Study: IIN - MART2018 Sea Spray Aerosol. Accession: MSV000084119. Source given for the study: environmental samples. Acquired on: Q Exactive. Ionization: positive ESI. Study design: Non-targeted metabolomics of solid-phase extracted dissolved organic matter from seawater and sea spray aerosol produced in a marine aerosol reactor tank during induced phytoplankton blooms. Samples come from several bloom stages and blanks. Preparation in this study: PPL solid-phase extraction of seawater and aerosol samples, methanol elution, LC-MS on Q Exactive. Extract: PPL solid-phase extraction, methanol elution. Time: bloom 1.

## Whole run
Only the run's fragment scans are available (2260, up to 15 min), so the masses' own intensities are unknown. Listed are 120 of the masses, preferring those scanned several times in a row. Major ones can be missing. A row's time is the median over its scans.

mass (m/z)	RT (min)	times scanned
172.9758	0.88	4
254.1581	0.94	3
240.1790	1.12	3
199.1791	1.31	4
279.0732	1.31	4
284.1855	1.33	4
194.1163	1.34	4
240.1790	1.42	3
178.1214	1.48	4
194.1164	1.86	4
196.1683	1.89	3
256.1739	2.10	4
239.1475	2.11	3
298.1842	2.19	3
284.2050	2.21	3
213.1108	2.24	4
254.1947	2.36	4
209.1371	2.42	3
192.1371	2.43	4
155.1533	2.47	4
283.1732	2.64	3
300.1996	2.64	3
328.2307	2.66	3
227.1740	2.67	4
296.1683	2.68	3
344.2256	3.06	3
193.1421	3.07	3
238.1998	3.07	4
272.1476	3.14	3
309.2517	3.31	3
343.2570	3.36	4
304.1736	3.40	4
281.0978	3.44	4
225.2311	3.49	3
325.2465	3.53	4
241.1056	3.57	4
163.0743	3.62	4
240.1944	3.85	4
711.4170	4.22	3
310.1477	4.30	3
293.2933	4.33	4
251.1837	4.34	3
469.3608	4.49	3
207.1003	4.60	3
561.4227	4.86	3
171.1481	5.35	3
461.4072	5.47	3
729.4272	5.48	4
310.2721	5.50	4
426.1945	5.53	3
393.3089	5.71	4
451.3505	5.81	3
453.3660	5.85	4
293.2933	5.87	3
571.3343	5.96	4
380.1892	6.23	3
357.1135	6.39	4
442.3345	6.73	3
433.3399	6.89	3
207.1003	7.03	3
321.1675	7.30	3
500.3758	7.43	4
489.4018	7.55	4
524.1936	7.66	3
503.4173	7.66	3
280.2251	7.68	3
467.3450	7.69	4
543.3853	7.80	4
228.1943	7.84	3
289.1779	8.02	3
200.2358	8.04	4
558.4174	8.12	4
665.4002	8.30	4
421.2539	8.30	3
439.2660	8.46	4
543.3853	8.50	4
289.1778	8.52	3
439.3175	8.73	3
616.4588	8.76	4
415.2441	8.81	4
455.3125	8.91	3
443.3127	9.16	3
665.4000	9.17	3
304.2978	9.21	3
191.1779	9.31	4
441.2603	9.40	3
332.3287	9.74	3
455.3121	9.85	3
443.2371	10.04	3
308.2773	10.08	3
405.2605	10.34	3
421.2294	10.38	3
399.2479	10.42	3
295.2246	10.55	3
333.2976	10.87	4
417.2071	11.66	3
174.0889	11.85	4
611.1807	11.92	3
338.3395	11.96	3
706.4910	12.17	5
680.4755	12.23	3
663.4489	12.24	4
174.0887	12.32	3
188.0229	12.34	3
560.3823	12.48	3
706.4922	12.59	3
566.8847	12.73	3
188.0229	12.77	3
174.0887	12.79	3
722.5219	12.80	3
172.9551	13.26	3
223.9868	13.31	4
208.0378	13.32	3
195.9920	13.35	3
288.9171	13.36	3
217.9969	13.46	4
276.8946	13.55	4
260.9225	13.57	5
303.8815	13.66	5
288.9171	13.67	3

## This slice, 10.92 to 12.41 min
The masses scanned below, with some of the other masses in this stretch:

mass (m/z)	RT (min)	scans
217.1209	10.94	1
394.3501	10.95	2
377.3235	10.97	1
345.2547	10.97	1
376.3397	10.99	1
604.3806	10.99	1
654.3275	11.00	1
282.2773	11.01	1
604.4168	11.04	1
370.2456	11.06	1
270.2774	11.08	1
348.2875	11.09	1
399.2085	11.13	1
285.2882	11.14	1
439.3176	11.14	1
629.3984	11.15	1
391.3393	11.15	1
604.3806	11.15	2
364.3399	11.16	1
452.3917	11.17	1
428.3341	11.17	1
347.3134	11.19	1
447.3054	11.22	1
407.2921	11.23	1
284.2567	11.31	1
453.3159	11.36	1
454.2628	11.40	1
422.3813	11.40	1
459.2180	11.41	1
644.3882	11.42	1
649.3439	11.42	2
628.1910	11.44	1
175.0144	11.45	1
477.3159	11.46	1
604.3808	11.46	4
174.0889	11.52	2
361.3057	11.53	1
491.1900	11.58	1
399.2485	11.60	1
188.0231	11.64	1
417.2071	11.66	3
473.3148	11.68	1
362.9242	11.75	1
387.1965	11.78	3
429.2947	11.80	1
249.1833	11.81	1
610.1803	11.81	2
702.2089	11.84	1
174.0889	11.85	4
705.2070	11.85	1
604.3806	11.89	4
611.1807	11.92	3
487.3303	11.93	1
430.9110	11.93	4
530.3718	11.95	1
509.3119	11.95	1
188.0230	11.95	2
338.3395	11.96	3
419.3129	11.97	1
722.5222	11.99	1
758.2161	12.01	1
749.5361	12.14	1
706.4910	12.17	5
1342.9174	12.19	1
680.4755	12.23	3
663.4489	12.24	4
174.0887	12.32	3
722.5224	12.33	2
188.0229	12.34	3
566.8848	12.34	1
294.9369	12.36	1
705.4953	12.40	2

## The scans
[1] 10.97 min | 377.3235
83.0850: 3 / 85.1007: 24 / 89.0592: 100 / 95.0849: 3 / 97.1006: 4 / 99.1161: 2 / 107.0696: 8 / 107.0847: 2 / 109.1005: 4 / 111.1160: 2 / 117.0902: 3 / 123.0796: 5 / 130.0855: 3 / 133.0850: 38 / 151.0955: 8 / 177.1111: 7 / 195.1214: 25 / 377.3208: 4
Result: [M+H]+ of C21H44O5; a weak lead is 2-[2-[2-(2-tridecoxyethoxy)ethoxy]ethoxy]ethanol, CCCCCCCCCCCCCOCCOCCOCCOCCO or something close to it. Class: Organooxygen compounds.
Annotated peaks: 85.1007 C6H13+; 107.0696 C4H11O3+; 123.0796 C8H11O+; 151.0955 C6H15O4+; 195.1214 C8H19O5+ (loss of C13H26); 377.3208 C21H45O5+ (precursor)

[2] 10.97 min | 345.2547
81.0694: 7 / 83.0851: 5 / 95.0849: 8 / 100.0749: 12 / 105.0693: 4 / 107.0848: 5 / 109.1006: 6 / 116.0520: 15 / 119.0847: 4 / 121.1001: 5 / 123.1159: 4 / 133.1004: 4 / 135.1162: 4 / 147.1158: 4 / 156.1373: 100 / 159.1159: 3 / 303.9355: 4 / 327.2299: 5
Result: Fragments with one fitting formula: 156.1373 C9H18NO+, 109.1006 C8H13+, 107.0848 C8H11+, 100.0749 C5H10NO+, 95.0849 C7H11+, 81.0694 C6H9+. Candidate ion formulas, none certain: C18H37N2O2S+, score 0.19.

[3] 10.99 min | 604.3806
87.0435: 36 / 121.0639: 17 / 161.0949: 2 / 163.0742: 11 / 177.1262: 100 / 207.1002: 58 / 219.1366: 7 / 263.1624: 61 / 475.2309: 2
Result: Likely Cc1cc(CCC(=O)OCCOCCOCCOC(=O)CCc2cc(C)c(O)c(C(C)(C)C)c2)cc(C(C)(C)C)c1O (C34H50O8, [M+NH4]+). Class: Benzene and substituted derivatives.
Annotated peaks: 87.0435 C4H7O2+; 121.0639 C8H9O+; 163.0742 C10H11O2+; 177.1262 C12H17O+; 207.1002 C12H15O3+; 219.1366 C14H19O2+; 263.1624 C16H23O3+
Chance of each structure for C34H50O8 [M+NH4]+: Cc1cc(CCC(=O)OCCOCCOCCOC(=O)CCc2cc(C)c(O)c(C(C)(C)C)c2)cc(C(C)(C)C)c1O, p=85%; something else, p=15%

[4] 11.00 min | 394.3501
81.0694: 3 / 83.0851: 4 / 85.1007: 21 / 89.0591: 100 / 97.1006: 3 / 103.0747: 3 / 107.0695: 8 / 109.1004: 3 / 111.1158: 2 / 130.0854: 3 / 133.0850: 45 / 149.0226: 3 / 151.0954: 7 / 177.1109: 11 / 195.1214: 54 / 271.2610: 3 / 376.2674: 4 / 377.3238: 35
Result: Comes out with scan 1, and the two masses fit one molecule, C21H44O5, as [M+H]+ there and [M+NH4]+ here. The ion is then C21H48NO5+.
Annotated peaks: 85.1007 C6H13+; 107.0695 C4H11O3+; 151.0954 C6H15O4+; 195.1214 C8H19O5+ (loss of C13H29N); 377.3238 C21H45O5+ (loss of NH3)
Chance of each structure for C21H44O5 [M+NH4]+: 2-[2-[2-(2-tridecoxyethoxy)ethoxy]ethoxy]ethanol, CCCCCCCCCCCCCOCCOCCOCCOCCO, p=13%; 2-[2-[2-(2-tridecan-7-yloxyethoxy)ethoxy]ethoxy]ethanol, CCCCCCC(CCCCCC)OCCOCCOCCOCCO, p=6%; CCCCCCCCCCCC(C)OCCOCCOCCOCCO (in silico), p=4%; something else, p=77%

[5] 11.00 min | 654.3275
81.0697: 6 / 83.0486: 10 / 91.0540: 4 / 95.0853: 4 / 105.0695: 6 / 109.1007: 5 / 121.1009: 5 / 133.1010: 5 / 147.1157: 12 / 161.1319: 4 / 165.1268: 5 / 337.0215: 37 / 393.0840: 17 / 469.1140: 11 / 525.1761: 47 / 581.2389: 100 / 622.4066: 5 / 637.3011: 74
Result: Tentatively CC(C)(C)c1ccc(OP2(=O)OCC3(CO2)COP(=O)(Oc2ccc(C(C)(C)C)cc2C(C)(C)C)OC3)c(C(C)(C)C)c1 (C33H50O8P2, [M+NH4]+).
Annotated peaks: 81.0697 C6H9+; 83.0486 C5H7O+; 91.0540 C7H7+; 95.0853 C7H11+; 105.0695 C8H9+; 109.1007 C8H13+; 121.1009 C9H13+; 133.1010 C10H13+; 147.1157 C11H15+; 161.1319 C12H17+; 165.1268 C11H17O+; 337.0215 C11H15O8P2+; 393.0840 C15H23O8P2+; 469.1140 C21H27O8P2+ (loss of C12H27N); 525.1761 C25H35O8P2+ (loss of C8H19N); 581.2389 C29H43O8P2+ (loss of C4H11N); 637.3011 C33H51O8P2+ (loss of NH3)
Chance of each structure for C33H50O8P2 [M+NH4]+: CC(C)(C)c1ccc(OP2(=O)OCC3(CO2)COP(=O)(Oc2ccc(C(C)(C)C)cc2C(C)(C)C)OC3)c(C(C)(C)C)c1, p=63%; something else, p=37%

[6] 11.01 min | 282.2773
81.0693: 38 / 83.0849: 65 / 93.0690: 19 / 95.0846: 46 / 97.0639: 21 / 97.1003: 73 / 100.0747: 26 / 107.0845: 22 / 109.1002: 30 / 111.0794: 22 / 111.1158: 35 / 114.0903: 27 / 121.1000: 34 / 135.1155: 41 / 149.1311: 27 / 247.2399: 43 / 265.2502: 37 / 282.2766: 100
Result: A weak lead: FA 18:1 amide, C18H35NO, [M+H]+.
Annotated peaks: 81.0693 C6H9+; 83.0849 C6H11+ (loss of C12H25NO); 93.0690 C7H9+; 95.0846 C7H11+ (loss of C11H25NO); 97.0639 C6H9O+ (loss of C12H27N); 97.1003 C7H13+ (loss of C11H23NO); 100.0747 C5H10NO+ (loss of C13H26); 107.0845 C8H11+; 109.1002 C8H13+ (loss of C10H23NO); 111.0794 C7H11O+ (loss of C11H25N); 111.1158 C8H15+ (loss of C10H21NO); 114.0903 C6H12NO+ (loss of C12H24); 121.1000 C9H13+; 135.1155 C10H15+; 149.1311 C11H17+; 247.2399 C18H31+ (loss of H2O + NH3); 265.2502 C18H33O+ (loss of NH3); 282.2766 C18H36NO+ (precursor)

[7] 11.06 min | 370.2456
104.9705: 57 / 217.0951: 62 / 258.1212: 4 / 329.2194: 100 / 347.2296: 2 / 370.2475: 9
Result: Tentative composition C18H38NNaO3P+.
Annotated peaks: 104.9705 H3NaO3P+; 217.0951 C8H19NaO3P+ (loss of C10H19N); 329.2194 C16H35NaO3P+ (loss of C2H3N); 370.2475 C18H38NNaO3P+ (precursor)

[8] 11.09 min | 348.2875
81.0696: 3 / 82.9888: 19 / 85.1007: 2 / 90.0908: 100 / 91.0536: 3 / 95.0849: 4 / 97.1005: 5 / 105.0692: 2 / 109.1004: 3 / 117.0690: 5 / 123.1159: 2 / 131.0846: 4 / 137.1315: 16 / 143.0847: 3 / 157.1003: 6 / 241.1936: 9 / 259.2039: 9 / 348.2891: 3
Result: Tentative composition C22H38NO2+.
Annotated peaks: 90.0908 C4H12NO+; 95.0849 C7H11+; 97.1005 C7H13+; 117.0690 C9H9+; 137.1315 C10H17+; 157.1003 C12H13+; 259.2039 C18H27O+ (loss of C4H11NO); 348.2891 C22H38NO2+ (precursor)

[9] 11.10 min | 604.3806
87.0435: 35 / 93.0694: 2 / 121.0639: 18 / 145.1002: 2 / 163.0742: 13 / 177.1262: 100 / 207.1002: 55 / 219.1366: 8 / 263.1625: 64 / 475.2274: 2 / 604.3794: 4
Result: Likely Cc1cc(CCC(=O)OCCOCCOCCOC(=O)CCc2cc(C)c(O)c(C(C)(C)C)c2)cc(C(C)(C)C)c1O (C34H50O8, [M+NH4]+). Class: Benzene and substituted derivatives.
Annotated peaks: 87.0435 C4H7O2+; 121.0639 C8H9O+; 163.0742 C10H11O2+; 177.1262 C12H17O+; 207.1002 C12H15O3+; 219.1366 C14H19O2+; 263.1625 C16H23O3+; 604.3794 C34H54NO8+ (precursor)
Chance of each structure for C34H50O8 [M+NH4]+: Cc1cc(CCC(=O)OCCOCCOCCOC(=O)CCc2cc(C)c(O)c(C(C)(C)C)c2)cc(C(C)(C)C)c1O, p=84%; something else, p=16%

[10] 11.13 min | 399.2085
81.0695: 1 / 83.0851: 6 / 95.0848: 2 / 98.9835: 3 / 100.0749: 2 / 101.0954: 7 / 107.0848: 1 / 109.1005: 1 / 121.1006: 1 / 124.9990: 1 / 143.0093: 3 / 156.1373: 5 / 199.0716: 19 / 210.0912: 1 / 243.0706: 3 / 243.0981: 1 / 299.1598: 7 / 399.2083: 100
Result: Fragments with one fitting formula: 156.1373 C9H18NO+, 121.1006 C9H13+, 107.0848 C8H11+, 101.0954 C6H13O+, 100.0749 C5H10NO+, 95.0848 C7H11+, 83.0851 C6H11+, 81.0695 C6H9+.

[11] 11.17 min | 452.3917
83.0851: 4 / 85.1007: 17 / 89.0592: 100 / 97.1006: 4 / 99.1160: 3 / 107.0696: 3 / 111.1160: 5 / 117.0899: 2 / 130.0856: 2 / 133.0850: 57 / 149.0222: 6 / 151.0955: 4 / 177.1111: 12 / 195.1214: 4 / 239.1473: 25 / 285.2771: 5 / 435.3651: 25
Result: [M+NH4]+ of C24H50O6; a weak lead is CCCCCCCCCCCCCCOCCOCCOCCOCCOCCO or something close to it. Class: Organooxygen compounds.
Annotated peaks: 85.1007 C6H13+; 97.1006 C7H13+; 111.1160 C8H15+; 151.0955 C6H15O4+; 195.1214 C8H19O5+; 239.1473 C10H23O6+; 435.3651 C24H51O6+ (loss of NH3)

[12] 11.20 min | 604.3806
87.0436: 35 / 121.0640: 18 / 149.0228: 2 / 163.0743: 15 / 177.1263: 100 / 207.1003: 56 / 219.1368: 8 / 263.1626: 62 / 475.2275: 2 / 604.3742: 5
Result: Likely Cc1cc(CCC(=O)OCCOCCOCCOC(=O)CCc2cc(C)c(O)c(C(C)(C)C)c2)cc(C(C)(C)C)c1O (C34H50O8, [M+NH4]+). Class: Benzene and substituted derivatives.
Annotated peaks: 87.0436 C4H7O2+; 121.0640 C8H9O+; 163.0743 C10H11O2+; 177.1263 C12H17O+; 207.1003 C12H15O3+; 219.1368 C14H19O2+; 263.1626 C16H23O3+; 604.3742 C34H54NO8+ (precursor)
Chance of each structure for C34H50O8 [M+NH4]+: Cc1cc(CCC(=O)OCCOCCOCCOC(=O)CCc2cc(C)c(O)c(C(C)(C)C)c2)cc(C(C)(C)C)c1O, p=85%; something else, p=15%

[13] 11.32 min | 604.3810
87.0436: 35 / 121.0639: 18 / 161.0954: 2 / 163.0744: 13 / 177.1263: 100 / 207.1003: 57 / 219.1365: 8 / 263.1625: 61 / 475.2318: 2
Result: Likely Cc1cc(CCC(=O)OCCOCCOCCOC(=O)CCc2cc(C)c(O)c(C(C)(C)C)c2)cc(C(C)(C)C)c1O (C34H50O8, [M+NH4]+). Class: Benzene and substituted derivatives.
Annotated peaks: 87.0436 C4H7O2+; 121.0639 C8H9O+; 163.0744 C10H11O2+; 177.1263 C12H17O+; 207.1003 C12H15O3+; 219.1365 C14H19O2+; 263.1625 C16H23O3+
Chance of each structure for C34H50O8 [M+NH4]+: Cc1cc(CCC(=O)OCCOCCOCCOC(=O)CCc2cc(C)c(O)c(C(C)(C)C)c2)cc(C(C)(C)C)c1O, p=85%; something else, p=15%

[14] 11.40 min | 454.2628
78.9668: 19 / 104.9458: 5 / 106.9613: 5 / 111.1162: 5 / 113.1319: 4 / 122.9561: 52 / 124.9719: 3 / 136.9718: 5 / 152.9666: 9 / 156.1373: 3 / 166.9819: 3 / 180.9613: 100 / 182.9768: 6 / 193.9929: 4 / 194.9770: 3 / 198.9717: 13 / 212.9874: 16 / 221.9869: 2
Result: Candidate ion formulas, none certain: C21H44NO5S2+, score 0.17.

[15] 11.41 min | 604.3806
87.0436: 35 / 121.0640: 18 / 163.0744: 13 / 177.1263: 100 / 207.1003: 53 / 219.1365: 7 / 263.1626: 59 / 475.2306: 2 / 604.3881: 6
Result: Likely Cc1cc(CCC(=O)OCCOCCOCCOC(=O)CCc2cc(C)c(O)c(C(C)(C)C)c2)cc(C(C)(C)C)c1O (C34H50O8, [M+NH4]+). Class: Benzene and substituted derivatives.
Annotated peaks: 87.0436 C4H7O2+; 121.0640 C8H9O+; 163.0744 C10H11O2+; 177.1263 C12H17O+; 207.1003 C12H15O3+; 219.1365 C14H19O2+; 263.1626 C16H23O3+
Chance of each structure for C34H50O8 [M+NH4]+: Cc1cc(CCC(=O)OCCOCCOCCOC(=O)CCc2cc(C)c(O)c(C(C)(C)C)c2)cc(C(C)(C)C)c1O, p=85%; something else, p=15%

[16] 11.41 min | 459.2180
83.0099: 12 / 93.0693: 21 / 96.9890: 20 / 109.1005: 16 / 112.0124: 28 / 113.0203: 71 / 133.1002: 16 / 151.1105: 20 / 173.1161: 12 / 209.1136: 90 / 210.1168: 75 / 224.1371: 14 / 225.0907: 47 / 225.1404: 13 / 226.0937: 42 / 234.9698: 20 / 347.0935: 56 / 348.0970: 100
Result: Fragments with one fitting formula: 173.1161 C9H17O3+, 151.1105 C10H15O+, 133.1002 C10H13+, 109.1005 C8H13+, 93.0693 C7H9+.

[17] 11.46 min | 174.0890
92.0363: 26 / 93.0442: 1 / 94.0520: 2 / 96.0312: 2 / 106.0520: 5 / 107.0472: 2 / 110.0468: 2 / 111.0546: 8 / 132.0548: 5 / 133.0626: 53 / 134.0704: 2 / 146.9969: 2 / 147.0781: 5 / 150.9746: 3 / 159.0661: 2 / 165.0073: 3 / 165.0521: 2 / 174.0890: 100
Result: Fragments with one fitting formula: 132.0548 C7H6N3+.

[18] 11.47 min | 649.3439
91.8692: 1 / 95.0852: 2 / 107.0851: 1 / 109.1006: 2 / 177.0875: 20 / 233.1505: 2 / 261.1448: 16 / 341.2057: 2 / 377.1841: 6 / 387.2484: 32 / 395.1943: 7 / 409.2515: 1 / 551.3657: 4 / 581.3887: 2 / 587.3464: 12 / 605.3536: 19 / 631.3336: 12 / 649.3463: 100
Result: Precursor loses H2O to 631.3336, CO2 to 605.3536. Fragments with one fitting formula: 109.1006 C8H13+, 95.0852 C7H11+.

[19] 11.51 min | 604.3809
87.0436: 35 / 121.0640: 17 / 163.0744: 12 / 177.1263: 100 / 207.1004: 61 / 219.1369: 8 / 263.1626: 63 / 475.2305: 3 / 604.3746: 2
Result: Likely Cc1cc(CCC(=O)OCCOCCOCCOC(=O)CCc2cc(C)c(O)c(C(C)(C)C)c2)cc(C(C)(C)C)c1O (C34H50O8, [M+NH4]+). Class: Benzene and substituted derivatives.
Annotated peaks: 87.0436 C4H7O2+; 121.0640 C8H9O+; 163.0744 C10H11O2+; 177.1263 C12H17O+; 207.1004 C12H15O3+; 219.1369 C14H19O2+; 263.1626 C16H23O3+; 604.3746 C34H54NO8+ (precursor)
Chance of each structure for C34H50O8 [M+NH4]+: Cc1cc(CCC(=O)OCCOCCOCCOC(=O)CCc2cc(C)c(O)c(C(C)(C)C)c2)cc(C(C)(C)C)c1O, p=85%; something else, p=15%

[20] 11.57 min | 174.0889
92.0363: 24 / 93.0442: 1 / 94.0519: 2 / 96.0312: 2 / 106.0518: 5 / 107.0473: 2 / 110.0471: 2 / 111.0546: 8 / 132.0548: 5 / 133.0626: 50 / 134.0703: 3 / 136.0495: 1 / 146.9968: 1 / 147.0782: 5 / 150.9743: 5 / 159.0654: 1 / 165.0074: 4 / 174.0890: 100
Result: Precursor loses HCN to 147.0782. Fragments with one fitting formula: 134.0703 C7H8N3+, 132.0548 C7H6N3+.

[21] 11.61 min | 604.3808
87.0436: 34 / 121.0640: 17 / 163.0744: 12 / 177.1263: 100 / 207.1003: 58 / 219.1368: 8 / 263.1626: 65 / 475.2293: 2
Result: Likely Cc1cc(CCC(=O)OCCOCCOCCOC(=O)CCc2cc(C)c(O)c(C(C)(C)C)c2)cc(C(C)(C)C)c1O (C34H50O8, [M+NH4]+). Class: Benzene and substituted derivatives.
Annotated peaks: 87.0436 C4H7O2+; 121.0640 C8H9O+; 163.0744 C10H11O2+; 177.1263 C12H17O+; 207.1003 C12H15O3+; 219.1368 C14H19O2+; 263.1626 C16H23O3+
Chance of each structure for C34H50O8 [M+NH4]+: Cc1cc(CCC(=O)OCCOCCOCCOC(=O)CCc2cc(C)c(O)c(C(C)(C)C)c2)cc(C(C)(C)C)c1O, p=85%; something else, p=15%

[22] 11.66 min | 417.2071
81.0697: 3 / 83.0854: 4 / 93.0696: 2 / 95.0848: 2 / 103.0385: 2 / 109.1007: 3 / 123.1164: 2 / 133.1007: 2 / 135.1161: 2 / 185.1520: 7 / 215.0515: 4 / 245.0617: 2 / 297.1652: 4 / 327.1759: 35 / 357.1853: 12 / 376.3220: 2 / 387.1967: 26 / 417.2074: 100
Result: Precursor loses CH2O to 387.1967, C2H4O2 to 357.1853. Fragments with one fitting formula: 135.1161 C10H15+, 133.1007 C10H13+, 123.1164 C9H15+, 109.1007 C8H13+, 103.0385 C4H7O3+, 95.0848 C7H11+, 93.0696 C7H9+, 83.0854 C6H11+, 81.0697 C6H9+. Candidate ion formulas, none certain: C24H33O4S+, score 0.36.

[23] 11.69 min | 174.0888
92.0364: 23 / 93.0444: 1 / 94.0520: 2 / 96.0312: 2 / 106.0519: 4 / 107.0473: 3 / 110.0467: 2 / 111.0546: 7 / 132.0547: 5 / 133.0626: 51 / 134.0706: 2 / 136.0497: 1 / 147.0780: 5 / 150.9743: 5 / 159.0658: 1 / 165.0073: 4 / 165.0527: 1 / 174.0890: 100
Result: Fragments with one fitting formula: 132.0547 C7H6N3+.

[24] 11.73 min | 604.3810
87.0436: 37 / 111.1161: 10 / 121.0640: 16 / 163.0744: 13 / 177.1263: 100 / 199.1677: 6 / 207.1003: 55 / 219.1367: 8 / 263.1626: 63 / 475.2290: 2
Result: Likely Cc1cc(CCC(=O)OCCOCCOCCOC(=O)CCc2cc(C)c(O)c(C(C)(C)C)c2)cc(C(C)(C)C)c1O (C34H50O8, [M+NH4]+). Class: Benzene and substituted derivatives.
Annotated peaks: 87.0436 C4H7O2+; 111.1161 C8H15+; 121.0640 C8H9O+; 163.0744 C10H11O2+; 177.1263 C12H17O+; 199.1677 C12H23O2+; 207.1003 C12H15O3+; 219.1367 C14H19O2+; 263.1626 C16H23O3+
Chance of each structure for C34H50O8 [M+NH4]+: Cc1cc(CCC(=O)OCCOCCOCCOC(=O)CCc2cc(C)c(O)c(C(C)(C)C)c2)cc(C(C)(C)C)c1O, p=84%; something else, p=16%

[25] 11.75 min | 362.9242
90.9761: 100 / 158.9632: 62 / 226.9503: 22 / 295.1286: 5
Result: Likely salt cluster ion.

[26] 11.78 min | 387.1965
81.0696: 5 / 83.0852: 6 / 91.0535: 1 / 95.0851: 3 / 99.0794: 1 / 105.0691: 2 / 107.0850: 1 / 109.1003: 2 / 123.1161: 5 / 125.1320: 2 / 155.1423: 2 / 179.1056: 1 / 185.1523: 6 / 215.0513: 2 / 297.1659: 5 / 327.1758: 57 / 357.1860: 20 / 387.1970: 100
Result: Tentative composition C17H32NaO8+.
Annotated peaks: 81.0696 C6H9+; 83.0852 C6H11+; 95.0851 C7H11+; 123.1161 C9H15+; 155.1423 C10H19O+; 185.1523 C11H21O2+; 215.0513 C7H12NaO6+ (loss of C10H20O2); 297.1659 C14H26NaO5+ (loss of C3H6O3); 327.1758 C15H28NaO6+ (loss of C2H4O2); 357.1860 C16H30NaO7+ (loss of CH2O); 387.1970 C17H32NaO8+ (precursor)

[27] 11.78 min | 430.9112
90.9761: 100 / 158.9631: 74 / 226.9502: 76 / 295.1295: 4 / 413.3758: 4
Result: Likely salt cluster ion.

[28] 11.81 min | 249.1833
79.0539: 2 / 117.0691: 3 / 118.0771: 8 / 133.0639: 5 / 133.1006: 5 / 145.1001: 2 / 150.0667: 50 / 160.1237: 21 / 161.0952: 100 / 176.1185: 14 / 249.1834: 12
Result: Ion formula C16H25O2+; adduct and structure open.
Annotated peaks: 133.0639 C9H9O+ (loss of C7H16O); 133.1006 C10H13+ (loss of C6H12O2); 150.0667 C9H10O2+•; 160.1237 C12H16+•; 161.0952 C11H13O+ (loss of C5H12O); 176.1185 C12H16O+•; 249.1834 C16H25O2+ (precursor)

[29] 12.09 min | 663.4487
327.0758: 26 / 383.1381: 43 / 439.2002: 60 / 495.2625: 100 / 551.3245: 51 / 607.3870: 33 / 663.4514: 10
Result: [M+H]+, C42H63O4P, CC(C)(C)c1ccc(OP(=O)(Oc2ccc(C(C)(C)C)cc2C(C)(C)C)Oc2ccc(C(C)(C)C)cc2C(C)(C)C)c(C(C)(C)C)c1, Tris(2,4-di-tert-butylphenyl)phosphate [level 2]. Belongs to Organic acids and derivatives > Organic phosphoric acids and derivatives.
Annotated peaks: 383.1381 C22H24O4P+; 439.2002 C26H32O4P+; 495.2625 C30H40O4P+ (loss of C12H24); 551.3245 C34H48O4P+ (loss of C8H16); 607.3870 C38H56O4P+ (loss of C4H8); 663.4514 C42H64O4P+ (precursor)

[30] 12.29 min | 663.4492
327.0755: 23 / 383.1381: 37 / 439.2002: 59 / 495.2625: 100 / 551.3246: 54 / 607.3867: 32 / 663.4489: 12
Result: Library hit: Tris(2,4-di-tert-butylphenyl)phosphate; C42H63O4P; [M+H]+; CC(C)(C)c1ccc(OP(=O)(Oc2ccc(C(C)(C)C)cc2C(C)(C)C)Oc2ccc(C(C)(C)C)cc2C(C)(C)C)c(C(C)(C)C)c1. (Organic acids and derivatives / Organic phosphoric acids and derivatives).
Annotated peaks: 383.1381 C22H24O4P+; 439.2002 C26H32O4P+; 495.2625 C30H40O4P+ (loss of C12H24); 551.3246 C34H48O4P+ (loss of C8H16); 607.3867 C38H56O4P+ (loss of C4H8); 663.4489 C42H64O4P+ (precursor)

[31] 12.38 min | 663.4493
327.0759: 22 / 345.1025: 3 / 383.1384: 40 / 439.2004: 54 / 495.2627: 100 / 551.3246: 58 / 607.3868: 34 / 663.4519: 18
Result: Tris(2,4-di-tert-butylphenyl)phosphate, C42H63O4P, [M+H]+, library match (level 2). SMILES CC(C)(C)c1ccc(OP(=O)(Oc2ccc(C(C)(C)C)cc2C(C)(C)C)Oc2ccc(C(C)(C)C)cc2C(C)(C)C)c(C(C)(C)C)c1. Belongs to Organic acids and derivatives > Organic phosphoric acids and derivatives.
Annotated peaks: 383.1384 C22H24O4P+; 439.2004 C26H32O4P+; 495.2627 C30H40O4P+ (loss of C12H24); 551.3246 C34H48O4P+ (loss of C8H16); 607.3868 C38H56O4P+ (loss of C4H8); 663.4519 C42H64O4P+ (precursor)

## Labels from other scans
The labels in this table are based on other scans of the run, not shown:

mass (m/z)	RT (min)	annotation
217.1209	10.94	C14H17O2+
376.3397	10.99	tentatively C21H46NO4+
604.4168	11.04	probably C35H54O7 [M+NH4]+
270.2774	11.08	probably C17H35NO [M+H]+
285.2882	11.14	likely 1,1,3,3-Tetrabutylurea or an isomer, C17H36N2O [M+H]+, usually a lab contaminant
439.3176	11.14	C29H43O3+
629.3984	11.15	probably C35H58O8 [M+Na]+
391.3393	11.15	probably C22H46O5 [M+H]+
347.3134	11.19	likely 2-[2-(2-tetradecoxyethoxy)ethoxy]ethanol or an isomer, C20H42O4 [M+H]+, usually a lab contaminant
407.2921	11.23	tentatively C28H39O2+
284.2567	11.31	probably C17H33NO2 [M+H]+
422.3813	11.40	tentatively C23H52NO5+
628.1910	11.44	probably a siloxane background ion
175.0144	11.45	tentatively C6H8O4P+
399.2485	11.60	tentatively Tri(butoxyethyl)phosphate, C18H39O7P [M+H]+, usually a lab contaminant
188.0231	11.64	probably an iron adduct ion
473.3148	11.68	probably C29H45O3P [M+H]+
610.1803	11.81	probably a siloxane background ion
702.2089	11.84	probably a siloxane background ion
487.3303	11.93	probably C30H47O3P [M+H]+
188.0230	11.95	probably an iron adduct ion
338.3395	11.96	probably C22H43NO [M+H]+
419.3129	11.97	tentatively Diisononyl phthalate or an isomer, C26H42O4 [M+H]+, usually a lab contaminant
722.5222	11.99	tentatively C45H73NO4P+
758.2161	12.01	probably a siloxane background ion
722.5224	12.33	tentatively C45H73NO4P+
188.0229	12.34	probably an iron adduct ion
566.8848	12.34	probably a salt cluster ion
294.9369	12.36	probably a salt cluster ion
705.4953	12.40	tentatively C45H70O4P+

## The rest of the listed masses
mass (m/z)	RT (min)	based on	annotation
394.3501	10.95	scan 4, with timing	probably [M+NH4]+ of the molecule that gives 377.3235 (C21H44O5), usually a lab contaminant
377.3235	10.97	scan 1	tentatively 2-[2-[2-(2-tridecoxyethoxy)ethoxy]ethoxy]ethanol or an isomer, C21H44O5 [M+H]+, usually a lab contaminant
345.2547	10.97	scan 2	not assigned
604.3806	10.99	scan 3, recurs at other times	likely Cc1cc(CCC(=O)OCCOCCOCCOC(=O)CCc2cc(C)c(O)c(C(C)(C)C)c2)cc(C(C)(C)C)c1O, C34H50O8 [M+NH4]+, usually a lab contaminant (perhaps background, or a peak's tail)
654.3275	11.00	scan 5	tentatively CC(C)(C)c1ccc(OP2(=O)OCC3(CO2)COP(=O)(Oc2ccc(C(C)(C)C)cc2C(C)(C)C)OC3)c(C(C)(C)C)c1, C33H50O8P2 [M+NH4]+, usually a lab contaminant
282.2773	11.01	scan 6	tentatively FA 18:1 amide, C18H35NO [M+H]+, usually a lab contaminant
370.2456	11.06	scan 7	tentatively C18H38NNaO3P+
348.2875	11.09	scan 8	tentatively C22H38NO2+
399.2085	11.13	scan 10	not assigned
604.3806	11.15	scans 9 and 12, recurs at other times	likely Cc1cc(CCC(=O)OCCOCCOCCOC(=O)CCc2cc(C)c(O)c(C(C)(C)C)c2)cc(C(C)(C)C)c1O, C34H50O8 [M+NH4]+, usually a lab contaminant (perhaps background, or a peak's tail)
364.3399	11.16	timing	probably [M+NH4]+ of the molecule that gives 347.3134 (likely 2-[2-(2-tetradecoxyethoxy)ethoxy]ethanol or an isomer), usually a lab contaminant
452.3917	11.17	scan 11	tentatively CCCCCCCCCCCCCCOCCOCCOCCOCCOCCO or an isomer, C24H50O6 [M+NH4]+, usually a lab contaminant
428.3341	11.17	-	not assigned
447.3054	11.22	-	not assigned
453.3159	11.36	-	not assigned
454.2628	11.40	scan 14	not assigned
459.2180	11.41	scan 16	not assigned
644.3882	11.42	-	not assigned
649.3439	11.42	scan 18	not assigned
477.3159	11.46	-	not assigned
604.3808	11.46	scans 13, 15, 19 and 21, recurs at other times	likely Cc1cc(CCC(=O)OCCOCCOCCOC(=O)CCc2cc(C)c(O)c(C(C)(C)C)c2)cc(C(C)(C)C)c1O, C34H50O8 [M+NH4]+, usually a lab contaminant (perhaps background, or a peak's tail)
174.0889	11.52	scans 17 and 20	not assigned
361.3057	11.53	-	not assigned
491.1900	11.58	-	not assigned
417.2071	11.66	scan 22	not assigned
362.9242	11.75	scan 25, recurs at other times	probably a salt cluster ion (perhaps background, or a peak's tail)
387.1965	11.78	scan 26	tentatively C17H32NaO8+
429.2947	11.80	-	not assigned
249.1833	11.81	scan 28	C16H25O2+
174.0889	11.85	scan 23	not assigned
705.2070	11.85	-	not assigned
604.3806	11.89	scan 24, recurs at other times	likely Cc1cc(CCC(=O)OCCOCCOCCOC(=O)CCc2cc(C)c(O)c(C(C)(C)C)c2)cc(C(C)(C)C)c1O, C34H50O8 [M+NH4]+, usually a lab contaminant (perhaps background, or a peak's tail)
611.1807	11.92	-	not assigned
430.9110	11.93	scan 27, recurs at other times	probably a salt cluster ion (perhaps background, or a peak's tail)
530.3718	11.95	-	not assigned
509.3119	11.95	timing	probably [M+Na]+ of the molecule that gives 487.3303 (C30H47O3P)
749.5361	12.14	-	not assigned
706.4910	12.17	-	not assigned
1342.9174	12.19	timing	probably [2M+NH4]+ of the molecule that gives 663.4489 (putatively Tris(2,4-di-tert-butylphenyl)phosphate), usually a lab contaminant
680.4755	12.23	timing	probably [M+NH4]+ of the molecule that gives 663.4489 (putatively Tris(2,4-di-tert-butylphenyl)phosphate), usually a lab contaminant
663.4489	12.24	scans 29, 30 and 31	putatively Tris(2,4-di-tert-butylphenyl)phosphate, C42H63O4P [M+H]+, usually a lab contaminant
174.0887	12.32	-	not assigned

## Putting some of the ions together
- At 10.97 min, 2 masses probably come from one molecule, tentatively 2-[2-[2-(2-tridecoxyethoxy)ethoxy]ethoxy]ethanol or an isomer (C21H44O5), usually a lab contaminant: 377.3235 [M+H]+ and 394.3501 [M+NH4]+.
- At 11.19 min, 2 masses probably come from one molecule, likely 2-[2-(2-tetradecoxyethoxy)ethoxy]ethanol or an isomer (C20H42O4), usually a lab contaminant: 347.3134 [M+H]+ and 364.3399 [M+NH4]+.
- At 11.93 min, 2 masses probably come from one molecule, C30H47O3P: 487.3303 [M+H]+ and 509.3119 [M+Na]+.
- At 12.24 min, 3 masses probably come from one molecule, putatively Tris(2,4-di-tert-butylphenyl)phosphate (C42H63O4P), usually a lab contaminant: 663.4489 [M+H]+, 680.4755 [M+NH4]+ and 1342.9174 [2M+NH4]+.